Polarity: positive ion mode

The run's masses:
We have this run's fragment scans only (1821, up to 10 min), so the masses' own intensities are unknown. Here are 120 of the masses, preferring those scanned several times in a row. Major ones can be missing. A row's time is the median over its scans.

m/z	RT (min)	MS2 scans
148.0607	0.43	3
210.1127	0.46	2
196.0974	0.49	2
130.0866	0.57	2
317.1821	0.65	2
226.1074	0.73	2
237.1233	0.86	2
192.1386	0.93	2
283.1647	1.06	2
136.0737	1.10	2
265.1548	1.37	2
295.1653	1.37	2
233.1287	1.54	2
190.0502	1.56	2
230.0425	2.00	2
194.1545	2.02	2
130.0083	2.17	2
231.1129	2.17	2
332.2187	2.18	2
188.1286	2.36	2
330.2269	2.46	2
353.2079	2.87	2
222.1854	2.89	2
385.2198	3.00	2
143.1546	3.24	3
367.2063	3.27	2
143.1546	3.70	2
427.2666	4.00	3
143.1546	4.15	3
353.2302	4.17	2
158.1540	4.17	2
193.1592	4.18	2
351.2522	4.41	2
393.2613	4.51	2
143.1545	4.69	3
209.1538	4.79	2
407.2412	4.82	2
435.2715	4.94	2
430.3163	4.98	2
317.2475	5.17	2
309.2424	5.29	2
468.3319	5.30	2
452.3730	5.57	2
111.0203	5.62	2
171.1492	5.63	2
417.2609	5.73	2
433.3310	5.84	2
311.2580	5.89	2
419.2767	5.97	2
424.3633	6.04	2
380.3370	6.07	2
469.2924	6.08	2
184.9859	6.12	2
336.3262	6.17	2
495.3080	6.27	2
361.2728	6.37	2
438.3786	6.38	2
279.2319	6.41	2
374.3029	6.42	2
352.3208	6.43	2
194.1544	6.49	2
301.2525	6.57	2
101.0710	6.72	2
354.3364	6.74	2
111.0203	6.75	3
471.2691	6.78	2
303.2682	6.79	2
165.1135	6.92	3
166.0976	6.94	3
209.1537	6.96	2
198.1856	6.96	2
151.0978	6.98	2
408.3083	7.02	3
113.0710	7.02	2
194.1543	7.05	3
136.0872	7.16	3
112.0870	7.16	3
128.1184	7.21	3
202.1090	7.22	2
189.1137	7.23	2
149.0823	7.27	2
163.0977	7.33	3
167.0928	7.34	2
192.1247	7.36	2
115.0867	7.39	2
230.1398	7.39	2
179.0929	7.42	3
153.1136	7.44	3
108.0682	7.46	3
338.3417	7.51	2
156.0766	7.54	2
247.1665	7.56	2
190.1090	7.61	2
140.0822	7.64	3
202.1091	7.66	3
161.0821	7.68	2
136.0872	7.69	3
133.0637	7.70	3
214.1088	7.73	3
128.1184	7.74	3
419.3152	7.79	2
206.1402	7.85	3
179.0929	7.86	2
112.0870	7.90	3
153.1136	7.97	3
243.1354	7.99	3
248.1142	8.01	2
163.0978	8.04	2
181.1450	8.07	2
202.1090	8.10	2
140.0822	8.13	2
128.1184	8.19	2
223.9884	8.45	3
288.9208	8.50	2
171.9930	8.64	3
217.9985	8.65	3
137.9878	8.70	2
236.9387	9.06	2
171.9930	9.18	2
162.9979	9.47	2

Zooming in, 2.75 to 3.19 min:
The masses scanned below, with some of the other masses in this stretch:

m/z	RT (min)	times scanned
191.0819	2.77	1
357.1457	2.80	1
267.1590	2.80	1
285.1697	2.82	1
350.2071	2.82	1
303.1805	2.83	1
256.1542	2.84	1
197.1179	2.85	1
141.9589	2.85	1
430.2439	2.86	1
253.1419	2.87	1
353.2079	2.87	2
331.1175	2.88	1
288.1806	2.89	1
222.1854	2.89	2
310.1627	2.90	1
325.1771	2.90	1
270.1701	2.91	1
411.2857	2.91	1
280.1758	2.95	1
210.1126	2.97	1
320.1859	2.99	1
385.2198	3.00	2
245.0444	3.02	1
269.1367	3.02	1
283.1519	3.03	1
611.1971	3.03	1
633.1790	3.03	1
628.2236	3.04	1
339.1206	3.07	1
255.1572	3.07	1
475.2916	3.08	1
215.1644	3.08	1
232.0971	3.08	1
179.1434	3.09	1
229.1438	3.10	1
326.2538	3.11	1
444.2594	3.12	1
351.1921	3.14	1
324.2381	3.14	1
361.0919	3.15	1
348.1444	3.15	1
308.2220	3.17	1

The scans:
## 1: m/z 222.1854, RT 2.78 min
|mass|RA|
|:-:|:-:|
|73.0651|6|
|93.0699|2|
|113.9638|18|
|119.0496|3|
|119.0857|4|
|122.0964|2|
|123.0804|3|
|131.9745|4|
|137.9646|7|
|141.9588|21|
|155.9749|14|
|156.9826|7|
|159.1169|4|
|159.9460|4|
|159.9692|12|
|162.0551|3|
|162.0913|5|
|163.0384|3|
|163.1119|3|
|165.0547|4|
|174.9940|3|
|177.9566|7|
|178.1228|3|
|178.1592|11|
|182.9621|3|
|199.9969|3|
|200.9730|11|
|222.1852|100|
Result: Ion formula probably C14H24NO+.

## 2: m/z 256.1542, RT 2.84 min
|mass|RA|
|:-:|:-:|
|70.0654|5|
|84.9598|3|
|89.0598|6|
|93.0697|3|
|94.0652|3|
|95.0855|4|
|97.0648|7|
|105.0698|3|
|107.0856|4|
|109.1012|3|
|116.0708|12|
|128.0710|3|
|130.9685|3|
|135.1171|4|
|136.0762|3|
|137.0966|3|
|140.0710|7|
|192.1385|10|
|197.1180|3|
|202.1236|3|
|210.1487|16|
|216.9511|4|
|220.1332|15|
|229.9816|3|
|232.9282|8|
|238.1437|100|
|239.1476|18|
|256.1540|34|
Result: Ion C13H22NO4+, likely [M+H]+ of C13H21NO4; structure open.
Annotated peaks: 70.0654 = C4H8N+; 89.0598 = C4H9O2+; 95.0855 = C7H11+; 97.0648 = C6H9O+; 107.0856 = C8H11+; 116.0708 = C5H10NO2+; 140.0710 = C7H10NO2+; 192.1385 = C12H18NO+; 210.1487 = C12H20NO2+; 220.1332 = C13H18NO2+; 238.1437 = C13H20NO3+; 256.1540 = C13H22NO4+ precursor

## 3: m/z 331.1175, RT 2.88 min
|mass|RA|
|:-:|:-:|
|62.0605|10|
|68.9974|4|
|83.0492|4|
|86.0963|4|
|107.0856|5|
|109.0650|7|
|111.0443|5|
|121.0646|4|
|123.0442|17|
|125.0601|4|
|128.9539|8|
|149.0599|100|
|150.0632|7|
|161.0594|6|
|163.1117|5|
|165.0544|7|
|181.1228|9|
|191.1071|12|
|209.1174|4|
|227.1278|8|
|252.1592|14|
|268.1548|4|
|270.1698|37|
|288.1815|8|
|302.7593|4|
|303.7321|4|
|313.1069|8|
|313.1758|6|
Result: The ion is C18H19O6+.
Annotated peaks: 107.0856 = C8H11+; 109.0650 = C7H9O+; 111.0443 = C6H7O2+; 121.0646 = C8H9O+; 123.0442 = C7H7O2+; 149.0599 = C9H9O2+; 161.0594 = C10H9O2+; 163.1117 = C11H15O+; 165.0544 = C9H9O3+; 191.1071 = C12H15O2+; 313.1069 = C18H17O5+

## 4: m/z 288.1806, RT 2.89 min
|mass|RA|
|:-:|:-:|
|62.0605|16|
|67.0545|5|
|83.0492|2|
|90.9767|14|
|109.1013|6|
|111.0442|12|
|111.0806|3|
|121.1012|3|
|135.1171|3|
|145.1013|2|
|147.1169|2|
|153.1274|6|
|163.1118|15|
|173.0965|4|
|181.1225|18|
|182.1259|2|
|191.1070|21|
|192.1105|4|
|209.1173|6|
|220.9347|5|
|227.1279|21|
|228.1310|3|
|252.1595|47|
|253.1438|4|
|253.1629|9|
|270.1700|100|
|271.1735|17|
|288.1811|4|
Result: Ion C14H26NO5+, likely [M+H]+ of C14H25NO5; structure open.
Annotated peaks: 62.0605 = C2H8NO+; 67.0545 = C5H7+; 109.1013 = C8H13+; 111.0442 = C6H7O2+; 153.1274 = C10H17O+; 163.1118 = C11H15O+; 181.1225 = C11H17O2+; 191.1070 = C12H15O2+; 209.1173 = C12H17O3+; 227.1279 = C12H19O4+; 252.1595 = C14H22NO3+; 253.1438 = C14H21O4+; 270.1700 = C14H24NO4+; 288.1811 = C14H26NO5+ precursor
Structure candidates for C14H25NO5 [M+H]+, most likely first: O=C(O)CCCCCCCC(=O)CCC(=O)NCCO, p=31%; not listed, p=69%

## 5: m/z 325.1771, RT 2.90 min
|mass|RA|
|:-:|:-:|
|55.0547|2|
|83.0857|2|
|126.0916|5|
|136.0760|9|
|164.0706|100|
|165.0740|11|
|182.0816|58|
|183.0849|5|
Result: Fragments with one fitting formula: 136.0760 C8H10NO+, 126.0916 C7H12NO+.

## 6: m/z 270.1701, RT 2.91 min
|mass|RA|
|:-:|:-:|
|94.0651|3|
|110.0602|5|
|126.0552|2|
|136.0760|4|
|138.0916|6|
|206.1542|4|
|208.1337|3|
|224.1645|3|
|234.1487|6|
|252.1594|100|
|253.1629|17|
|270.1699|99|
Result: Elutes with scan 4, and the two masses fit one molecule, C14H25NO5, as [M+H]+ there and [M+H-H2O]+ here. The ion is then C14H24NO4+.
Annotated peaks: 206.1542 = C13H20NO+; 224.1645 = C13H22NO2+; 252.1594 = C14H22NO3+; 270.1699 = C14H24NO4+ precursor

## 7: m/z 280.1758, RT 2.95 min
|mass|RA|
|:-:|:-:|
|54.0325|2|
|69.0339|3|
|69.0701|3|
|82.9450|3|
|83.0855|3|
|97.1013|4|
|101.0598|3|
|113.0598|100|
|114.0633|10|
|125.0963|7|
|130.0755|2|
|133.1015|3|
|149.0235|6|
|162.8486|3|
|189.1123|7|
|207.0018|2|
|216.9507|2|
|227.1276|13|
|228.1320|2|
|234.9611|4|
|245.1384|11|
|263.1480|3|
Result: Ion C12H26NO6+, likely [M+NH4]+ of C12H22O6; structure open.
Annotated peaks: 97.1013 = C7H13+; 113.0598 = C6H9O2+; 125.0963 = C8H13O+; 189.1123 = C9H17O4+; 227.1276 = C12H19O4+; 245.1384 = C12H21O5+

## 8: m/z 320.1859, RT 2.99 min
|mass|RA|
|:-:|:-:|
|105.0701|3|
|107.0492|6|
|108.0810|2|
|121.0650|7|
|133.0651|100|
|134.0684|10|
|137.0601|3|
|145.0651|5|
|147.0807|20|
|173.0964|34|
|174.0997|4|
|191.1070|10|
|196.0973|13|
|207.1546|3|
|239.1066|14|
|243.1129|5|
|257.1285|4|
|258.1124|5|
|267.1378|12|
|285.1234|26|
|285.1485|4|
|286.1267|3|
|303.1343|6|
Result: Ion C18H26NO4+, likely [M+NH4]+ of C18H22O4; structure open.
Annotated peaks: 107.0492 = C7H7O+; 121.0650 = C8H9O+; 133.0651 = C9H9O+; 145.0651 = C10H9O+; 147.0807 = C10H11O+; 173.0964 = C12H13O+; 191.1070 = C12H15O2+; 196.0973 = C10H14NO3+; 239.1066 = C16H15O2+; 258.1124 = C15H16NO3+; 267.1378 = C18H19O2+; 285.1485 = C18H21O3+

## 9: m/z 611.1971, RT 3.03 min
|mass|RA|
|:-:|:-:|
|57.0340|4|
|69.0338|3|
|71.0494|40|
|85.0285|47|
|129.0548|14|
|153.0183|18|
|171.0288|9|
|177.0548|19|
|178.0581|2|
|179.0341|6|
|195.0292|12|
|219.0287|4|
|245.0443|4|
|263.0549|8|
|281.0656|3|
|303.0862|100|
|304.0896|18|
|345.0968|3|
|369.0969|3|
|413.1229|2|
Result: C28H34O15, seen as [M+H]+. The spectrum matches Hesperidin, COc1ccc(C2CC(=O)c3c(O)cc(OC4OC(COC5OC(C)C(O)C(O)C5O)C(O)C(O)C4O)cc3O2)cc1O (MSI level 2). Could also be Neohesperidin (COc1ccc(C2CC(=O)c3c(O)cc(OC4OC(CO)C(O)C(O)C4OC4OC(C)C(O)C(O)C4O)cc3O2)cc1O).
Annotated peaks: 57.0340 = C3H5O+; 69.0338 = C4H5O+; 71.0494 = C4H7O+; 85.0285 = C4H5O2+; 129.0548 = C6H9O3+; 153.0183 = C7H5O4+; 171.0288 = C7H7O5+; 177.0548 = C10H9O3+; 179.0341 = C9H7O4+; 195.0292 = C9H7O5+; 219.0287 = C11H7O5+; 245.0443 = C13H9O5+; 263.0549 = C13H11O6+; 281.0656 = C13H13O7+; 303.0862 = C16H15O6+; 345.0968 = C18H17O7+; 369.0969 = C20H17O7+; 413.1229 = C22H21O8+

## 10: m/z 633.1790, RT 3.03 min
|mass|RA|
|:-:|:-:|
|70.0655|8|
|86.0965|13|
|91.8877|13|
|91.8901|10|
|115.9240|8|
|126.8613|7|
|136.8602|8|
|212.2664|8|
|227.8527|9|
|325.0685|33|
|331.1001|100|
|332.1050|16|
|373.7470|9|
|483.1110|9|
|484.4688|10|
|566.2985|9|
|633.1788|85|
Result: Appears at about the same time as scan 9, and the two masses fit one molecule, C28H34O15, as [M+H]+ there and [M+Na]+ here. From this scan alone: Fragments with one fitting formula: 86.0965 C5H12N+, 70.0655 C4H8N+.

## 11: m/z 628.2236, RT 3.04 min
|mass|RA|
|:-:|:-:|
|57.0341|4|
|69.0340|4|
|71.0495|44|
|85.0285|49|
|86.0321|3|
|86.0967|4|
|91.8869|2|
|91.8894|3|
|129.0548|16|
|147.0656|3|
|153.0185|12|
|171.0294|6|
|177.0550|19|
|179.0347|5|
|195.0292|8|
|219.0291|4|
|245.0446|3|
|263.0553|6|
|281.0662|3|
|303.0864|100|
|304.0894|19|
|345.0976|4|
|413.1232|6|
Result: Elutes with scan 9, and together they fit one molecule, C28H34O15, as [M+H]+ there and [M+NH4]+ here. [M+NH4]+ of C28H34O15. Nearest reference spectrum Hesperidin, COc1ccc(C2CC(=O)c3c(O)cc(OC4OC(COC5OC(C)C(O)C(O)C5O)C(O)C(O)C4O)cc3O2)cc1O; the fit is partial, so an isomer is as likely.
Annotated peaks: 57.0341 = C3H5O+; 69.0340 = C4H5O+; 71.0495 = C4H7O+; 85.0285 = C4H5O2+; 129.0548 = C6H9O3+; 147.0656 = C6H11O4+; 153.0185 = C7H5O4+; 171.0294 = C7H7O5+; 177.0550 = C10H9O3+; 179.0347 = C9H7O4+; 195.0292 = C9H7O5+; 219.0291 = C11H7O5+; 245.0446 = C13H9O5+; 263.0553 = C13H11O6+; 281.0662 = C13H13O7+; 303.0864 = C16H15O6+; 345.0976 = C18H17O7+

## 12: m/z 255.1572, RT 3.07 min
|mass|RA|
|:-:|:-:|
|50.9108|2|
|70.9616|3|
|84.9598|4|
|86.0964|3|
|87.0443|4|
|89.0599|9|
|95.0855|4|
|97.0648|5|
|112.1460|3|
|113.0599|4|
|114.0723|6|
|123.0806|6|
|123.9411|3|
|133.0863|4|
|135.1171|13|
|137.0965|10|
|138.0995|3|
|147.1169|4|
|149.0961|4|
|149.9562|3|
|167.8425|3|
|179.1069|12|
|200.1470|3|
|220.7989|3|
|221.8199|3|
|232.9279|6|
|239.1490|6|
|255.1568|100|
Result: Fragments with one fitting formula: 149.0961 C10H13O+, 147.1169 C11H15+, 133.0863 C6H13O3+, 97.0648 C6H9O+, 95.0855 C7H11+, 89.0599 C4H9O2+, 87.0443 C4H7O2+, 86.0964 C5H12N+.

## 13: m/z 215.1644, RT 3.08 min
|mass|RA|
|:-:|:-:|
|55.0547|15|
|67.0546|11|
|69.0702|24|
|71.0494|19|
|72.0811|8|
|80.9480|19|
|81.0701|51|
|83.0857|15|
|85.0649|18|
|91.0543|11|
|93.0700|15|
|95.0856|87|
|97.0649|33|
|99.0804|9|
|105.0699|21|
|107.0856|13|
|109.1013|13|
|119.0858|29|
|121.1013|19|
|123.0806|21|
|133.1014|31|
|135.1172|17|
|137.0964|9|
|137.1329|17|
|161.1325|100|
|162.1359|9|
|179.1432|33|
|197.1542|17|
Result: Ion C12H23O3+, likely [M+H]+ of C12H22O3; structure open.
Annotated peaks: 55.0547 = C4H7+; 67.0546 = C5H7+; 69.0702 = C5H9+; 71.0494 = C4H7O+; 81.0701 = C6H9+; 83.0857 = C6H11+; 85.0649 = C5H9O+; 91.0543 = C7H7+; 93.0700 = C7H9+; 95.0856 = C7H11+; 97.0649 = C6H9O+; 99.0804 = C6H11O+; 105.0699 = C8H9+; 107.0856 = C8H11+; 109.1013 = C8H13+; 119.0858 = C9H11+; 121.1013 = C9H13+; 133.1014 = C10H13+; 135.1172 = C10H15+; 137.0964 = C9H13O+; 137.1329 = C10H17+; 161.1325 = C12H17+; 179.1432 = C12H19O+; 197.1542 = C12H21O2+

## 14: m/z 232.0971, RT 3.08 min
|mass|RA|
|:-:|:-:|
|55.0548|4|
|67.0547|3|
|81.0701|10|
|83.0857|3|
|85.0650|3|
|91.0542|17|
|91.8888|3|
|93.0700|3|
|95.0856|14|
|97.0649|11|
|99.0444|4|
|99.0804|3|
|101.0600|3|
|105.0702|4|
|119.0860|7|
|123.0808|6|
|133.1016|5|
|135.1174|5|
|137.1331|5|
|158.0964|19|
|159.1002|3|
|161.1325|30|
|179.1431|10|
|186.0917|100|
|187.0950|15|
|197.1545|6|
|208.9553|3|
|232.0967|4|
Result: The ion is C13H14NO3+. A better scan would help confirm this.
Annotated peaks: 81.0701 = C6H9+; 91.0542 = C7H7+; 95.0856 = C7H11+; 97.0649 = C6H9O+; 99.0444 = C5H7O2+; 119.0860 = C9H11+; 123.0808 = C8H11O+; 133.1016 = C10H13+; 158.0964 = C11H12N+; 186.0917 = C12H12NO+; 232.0967 = C13H14NO3+ precursor
Structure candidates for C13H13NO3 [M+H]+, most likely first: 5-(1H-indol-3-yl)-2-oxopentanoic acid, O=C(O)C(=O)CCCc1c[nH]c2ccccc12, p=12%; (4,6-Dimethyl-2-oxo-2H-quinolin-1-yl)-acetic acid, Cc1ccc2c(c1)c(C)cc(=O)n2CC(=O)O, p=8%; not listed, p=80%

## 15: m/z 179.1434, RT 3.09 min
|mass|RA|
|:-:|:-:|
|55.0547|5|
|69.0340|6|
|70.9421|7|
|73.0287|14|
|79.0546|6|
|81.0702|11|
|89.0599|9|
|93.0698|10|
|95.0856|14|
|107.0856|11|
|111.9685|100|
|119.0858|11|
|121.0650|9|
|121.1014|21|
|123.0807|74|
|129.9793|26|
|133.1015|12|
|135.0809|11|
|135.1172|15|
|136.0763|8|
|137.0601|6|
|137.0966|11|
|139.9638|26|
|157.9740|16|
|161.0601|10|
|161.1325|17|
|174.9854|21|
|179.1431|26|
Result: The ion is C12H19O+. Possibly formed in the source.

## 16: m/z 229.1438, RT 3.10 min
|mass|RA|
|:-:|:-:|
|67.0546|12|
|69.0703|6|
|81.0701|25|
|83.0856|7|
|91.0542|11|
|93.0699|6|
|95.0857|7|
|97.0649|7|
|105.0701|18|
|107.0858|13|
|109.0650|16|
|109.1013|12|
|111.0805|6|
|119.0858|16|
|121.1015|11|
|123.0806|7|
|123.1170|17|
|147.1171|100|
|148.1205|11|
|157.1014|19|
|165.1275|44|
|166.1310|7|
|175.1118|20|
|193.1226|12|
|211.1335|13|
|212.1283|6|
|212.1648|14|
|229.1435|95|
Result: Level 3: C12H20O4 | [M+H]+ | FA 12:2;O2 or isomer.
Annotated peaks: 67.0546 = C5H7+; 69.0703 = C5H9+; 81.0701 = C6H9+; 83.0856 = C6H11+; 91.0542 = C7H7+; 93.0699 = C7H9+; 95.0857 = C7H11+; 97.0649 = C6H9O+; 105.0701 = C8H9+; 107.0858 = C8H11+; 109.0650 = C7H9O+; 109.1013 = C8H13+; 119.0858 = C9H11+; 121.1015 = C9H13+; 123.0806 = C8H11O+; 123.1170 = C9H15+; 147.1171 = C11H15+; 157.1014 = C12H13+; 165.1275 = C11H17O+; 175.1118 = C12H15O+; 193.1226 = C12H17O2+; 229.1435 = C12H21O4+ precursor

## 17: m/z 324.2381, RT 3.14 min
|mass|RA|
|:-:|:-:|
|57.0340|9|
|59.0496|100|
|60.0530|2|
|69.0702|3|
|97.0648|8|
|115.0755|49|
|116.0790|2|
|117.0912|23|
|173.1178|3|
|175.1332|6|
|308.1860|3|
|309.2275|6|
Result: Ion C15H34NO6+, likely [M+NH4]+ of C15H30O6; structure open.
Annotated peaks: 57.0340 = C3H5O+; 59.0496 = C3H7O+; 97.0648 = C6H9O+; 115.0755 = C6H11O2+; 117.0912 = C6H13O2+; 175.1332 = C9H19O3+

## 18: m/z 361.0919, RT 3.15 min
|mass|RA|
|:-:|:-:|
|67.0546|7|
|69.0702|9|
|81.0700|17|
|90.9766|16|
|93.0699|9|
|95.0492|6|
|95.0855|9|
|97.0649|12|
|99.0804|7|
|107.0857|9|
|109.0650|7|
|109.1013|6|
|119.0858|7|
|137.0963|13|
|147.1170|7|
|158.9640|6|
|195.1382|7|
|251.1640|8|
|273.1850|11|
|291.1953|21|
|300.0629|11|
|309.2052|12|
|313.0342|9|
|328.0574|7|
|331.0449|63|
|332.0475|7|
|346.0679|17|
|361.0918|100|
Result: Ion formula probably C18H17O8+.
Annotated peaks: 67.0546 = C5H7+; 69.0702 = C5H9+; 81.0700 = C6H9+; 93.0699 = C7H9+; 95.0492 = C6H7O+; 95.0855 = C7H11+; 97.0649 = C6H9O+; 99.0804 = C6H11O+; 107.0857 = C8H11+; 109.0650 = C7H9O+; 119.0858 = C9H11+; 300.0629 = C16H12O6+•; 313.0342 = C16H9O7+; 328.0574 = C17H12O7+•; 331.0449 = C16H11O8+; 346.0679 = C17H14O8+•; 361.0918 = C18H17O8+ precursor
Structure candidates for C18H16O8 [M+H]+, most likely first: Sideritoflavone, COc1c(OC)c(O)c2c(=O)cc(-c3ccc(O)c(O)c3)oc2c1OC, p=10%; Arcapillin, COc1cc(-c2cc(=O)c3c(O)c(OC)c(OC)cc3o2)c(O)cc1O, p=6%; Thymonin, COc1cc(-c2cc(=O)c3c(O)c(O)c(OC)c(OC)c3o2)ccc1O, p=3%; not listed, p=81%

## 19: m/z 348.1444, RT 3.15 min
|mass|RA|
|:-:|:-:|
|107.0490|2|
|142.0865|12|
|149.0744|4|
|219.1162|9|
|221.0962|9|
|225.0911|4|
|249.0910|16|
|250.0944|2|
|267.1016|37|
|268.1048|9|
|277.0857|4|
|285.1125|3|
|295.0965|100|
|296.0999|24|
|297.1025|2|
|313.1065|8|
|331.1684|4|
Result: Ion C18H22NO6+, likely [M+NH4]+ of C18H18O6; structure open.
Annotated peaks: 219.1162 = C17H15+; 221.0962 = C16H13O+; 249.0910 = C17H13O2+; 267.1016 = C17H15O3+; 277.0857 = C18H13O3+; 295.0965 = C18H15O4+; 313.1065 = C18H17O5+
Structure candidates for C18H18O6 [M+NH4]+, most likely first: O=C(O)CCc1ccc(O)c(-c2cc(CCC(=O)O)ccc2O)c1, p=21%; 2,2-bis(3-hydroxyphenyl)hexanedioic acid, O=C(O)CCCC(C(=O)O)(c1cccc(O)c1)c1cccc(O)c1, p=5%; not listed, p=74%

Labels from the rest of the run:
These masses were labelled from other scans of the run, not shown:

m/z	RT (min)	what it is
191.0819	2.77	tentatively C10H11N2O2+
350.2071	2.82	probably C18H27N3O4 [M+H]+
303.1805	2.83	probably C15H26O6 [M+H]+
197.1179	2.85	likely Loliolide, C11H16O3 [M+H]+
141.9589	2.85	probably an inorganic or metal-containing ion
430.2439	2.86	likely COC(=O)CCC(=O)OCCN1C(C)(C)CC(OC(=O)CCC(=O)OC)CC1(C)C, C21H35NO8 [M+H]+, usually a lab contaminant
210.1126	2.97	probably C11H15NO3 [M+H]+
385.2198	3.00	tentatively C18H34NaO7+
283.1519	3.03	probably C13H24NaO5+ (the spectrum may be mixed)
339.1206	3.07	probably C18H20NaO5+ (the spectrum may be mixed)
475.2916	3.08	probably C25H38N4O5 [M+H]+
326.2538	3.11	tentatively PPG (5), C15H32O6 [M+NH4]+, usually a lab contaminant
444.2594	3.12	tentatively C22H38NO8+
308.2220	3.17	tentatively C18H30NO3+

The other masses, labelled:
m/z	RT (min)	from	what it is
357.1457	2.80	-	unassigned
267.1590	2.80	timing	probably [M+H-2H2O]+ of the molecule that gives 303.1805 (C15H26O6)
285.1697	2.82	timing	probably [M+H-H2O]+ of the molecule that gives 303.1805 (C15H26O6)
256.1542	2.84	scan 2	probably C13H21NO4 [M+H]+
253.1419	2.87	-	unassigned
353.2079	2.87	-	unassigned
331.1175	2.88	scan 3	C18H19O6+
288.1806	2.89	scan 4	probably C14H25NO5 [M+H]+
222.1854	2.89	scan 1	tentatively C14H24NO+
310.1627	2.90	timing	probably [M+Na]+ of the molecule that gives 288.1806 (C14H25NO5)
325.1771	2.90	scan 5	unassigned
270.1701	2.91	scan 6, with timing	probably [M+H-H2O]+ of the molecule that gives 288.1806 (C14H25NO5)
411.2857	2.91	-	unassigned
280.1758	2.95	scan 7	probably C12H22O6 [M+NH4]+
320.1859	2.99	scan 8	probably C18H22O4 [M+NH4]+
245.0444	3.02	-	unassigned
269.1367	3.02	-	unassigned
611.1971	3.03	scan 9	putatively Hesperidin or an isomer, C28H34O15 [M+H]+
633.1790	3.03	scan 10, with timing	probably [M+Na]+ of the molecule that gives 611.1971 (putatively Hesperidin or an isomer)
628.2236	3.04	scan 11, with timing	probably [M+NH4]+ of the molecule that gives 611.1971 (putatively Hesperidin or an isomer)
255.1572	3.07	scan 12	unassigned
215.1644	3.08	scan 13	probably C12H22O3 [M+H]+
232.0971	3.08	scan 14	probably C13H14NO3+
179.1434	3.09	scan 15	probably C12H19O+
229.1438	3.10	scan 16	tentatively FA 12:2;O2 or an isomer, C12H20O4 [M+H]+
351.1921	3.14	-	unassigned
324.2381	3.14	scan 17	probably C15H30O6 [M+NH4]+
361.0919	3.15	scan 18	tentatively C18H17O8+
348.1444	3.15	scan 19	probably C18H18O6 [M+NH4]+

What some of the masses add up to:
- At 2.83 min, 3 masses probably come from one molecule, C15H26O6: 303.1805 [M+H]+, 285.1697 [M+H-H2O]+ and 267.1590 [M+H-2H2O]+.
- At 2.89 min, 3 masses probably come from one molecule, C14H25NO5: 288.1806 [M+H]+, 310.1627 [M+Na]+ and 270.1701 [M+H-H2O]+.
- At 3.03 min, 3 masses probably come from one molecule, putatively Hesperidin or an isomer (C28H34O15): 611.1971 [M+H]+, 633.1790 [M+Na]+ and 628.2236 [M+NH4]+.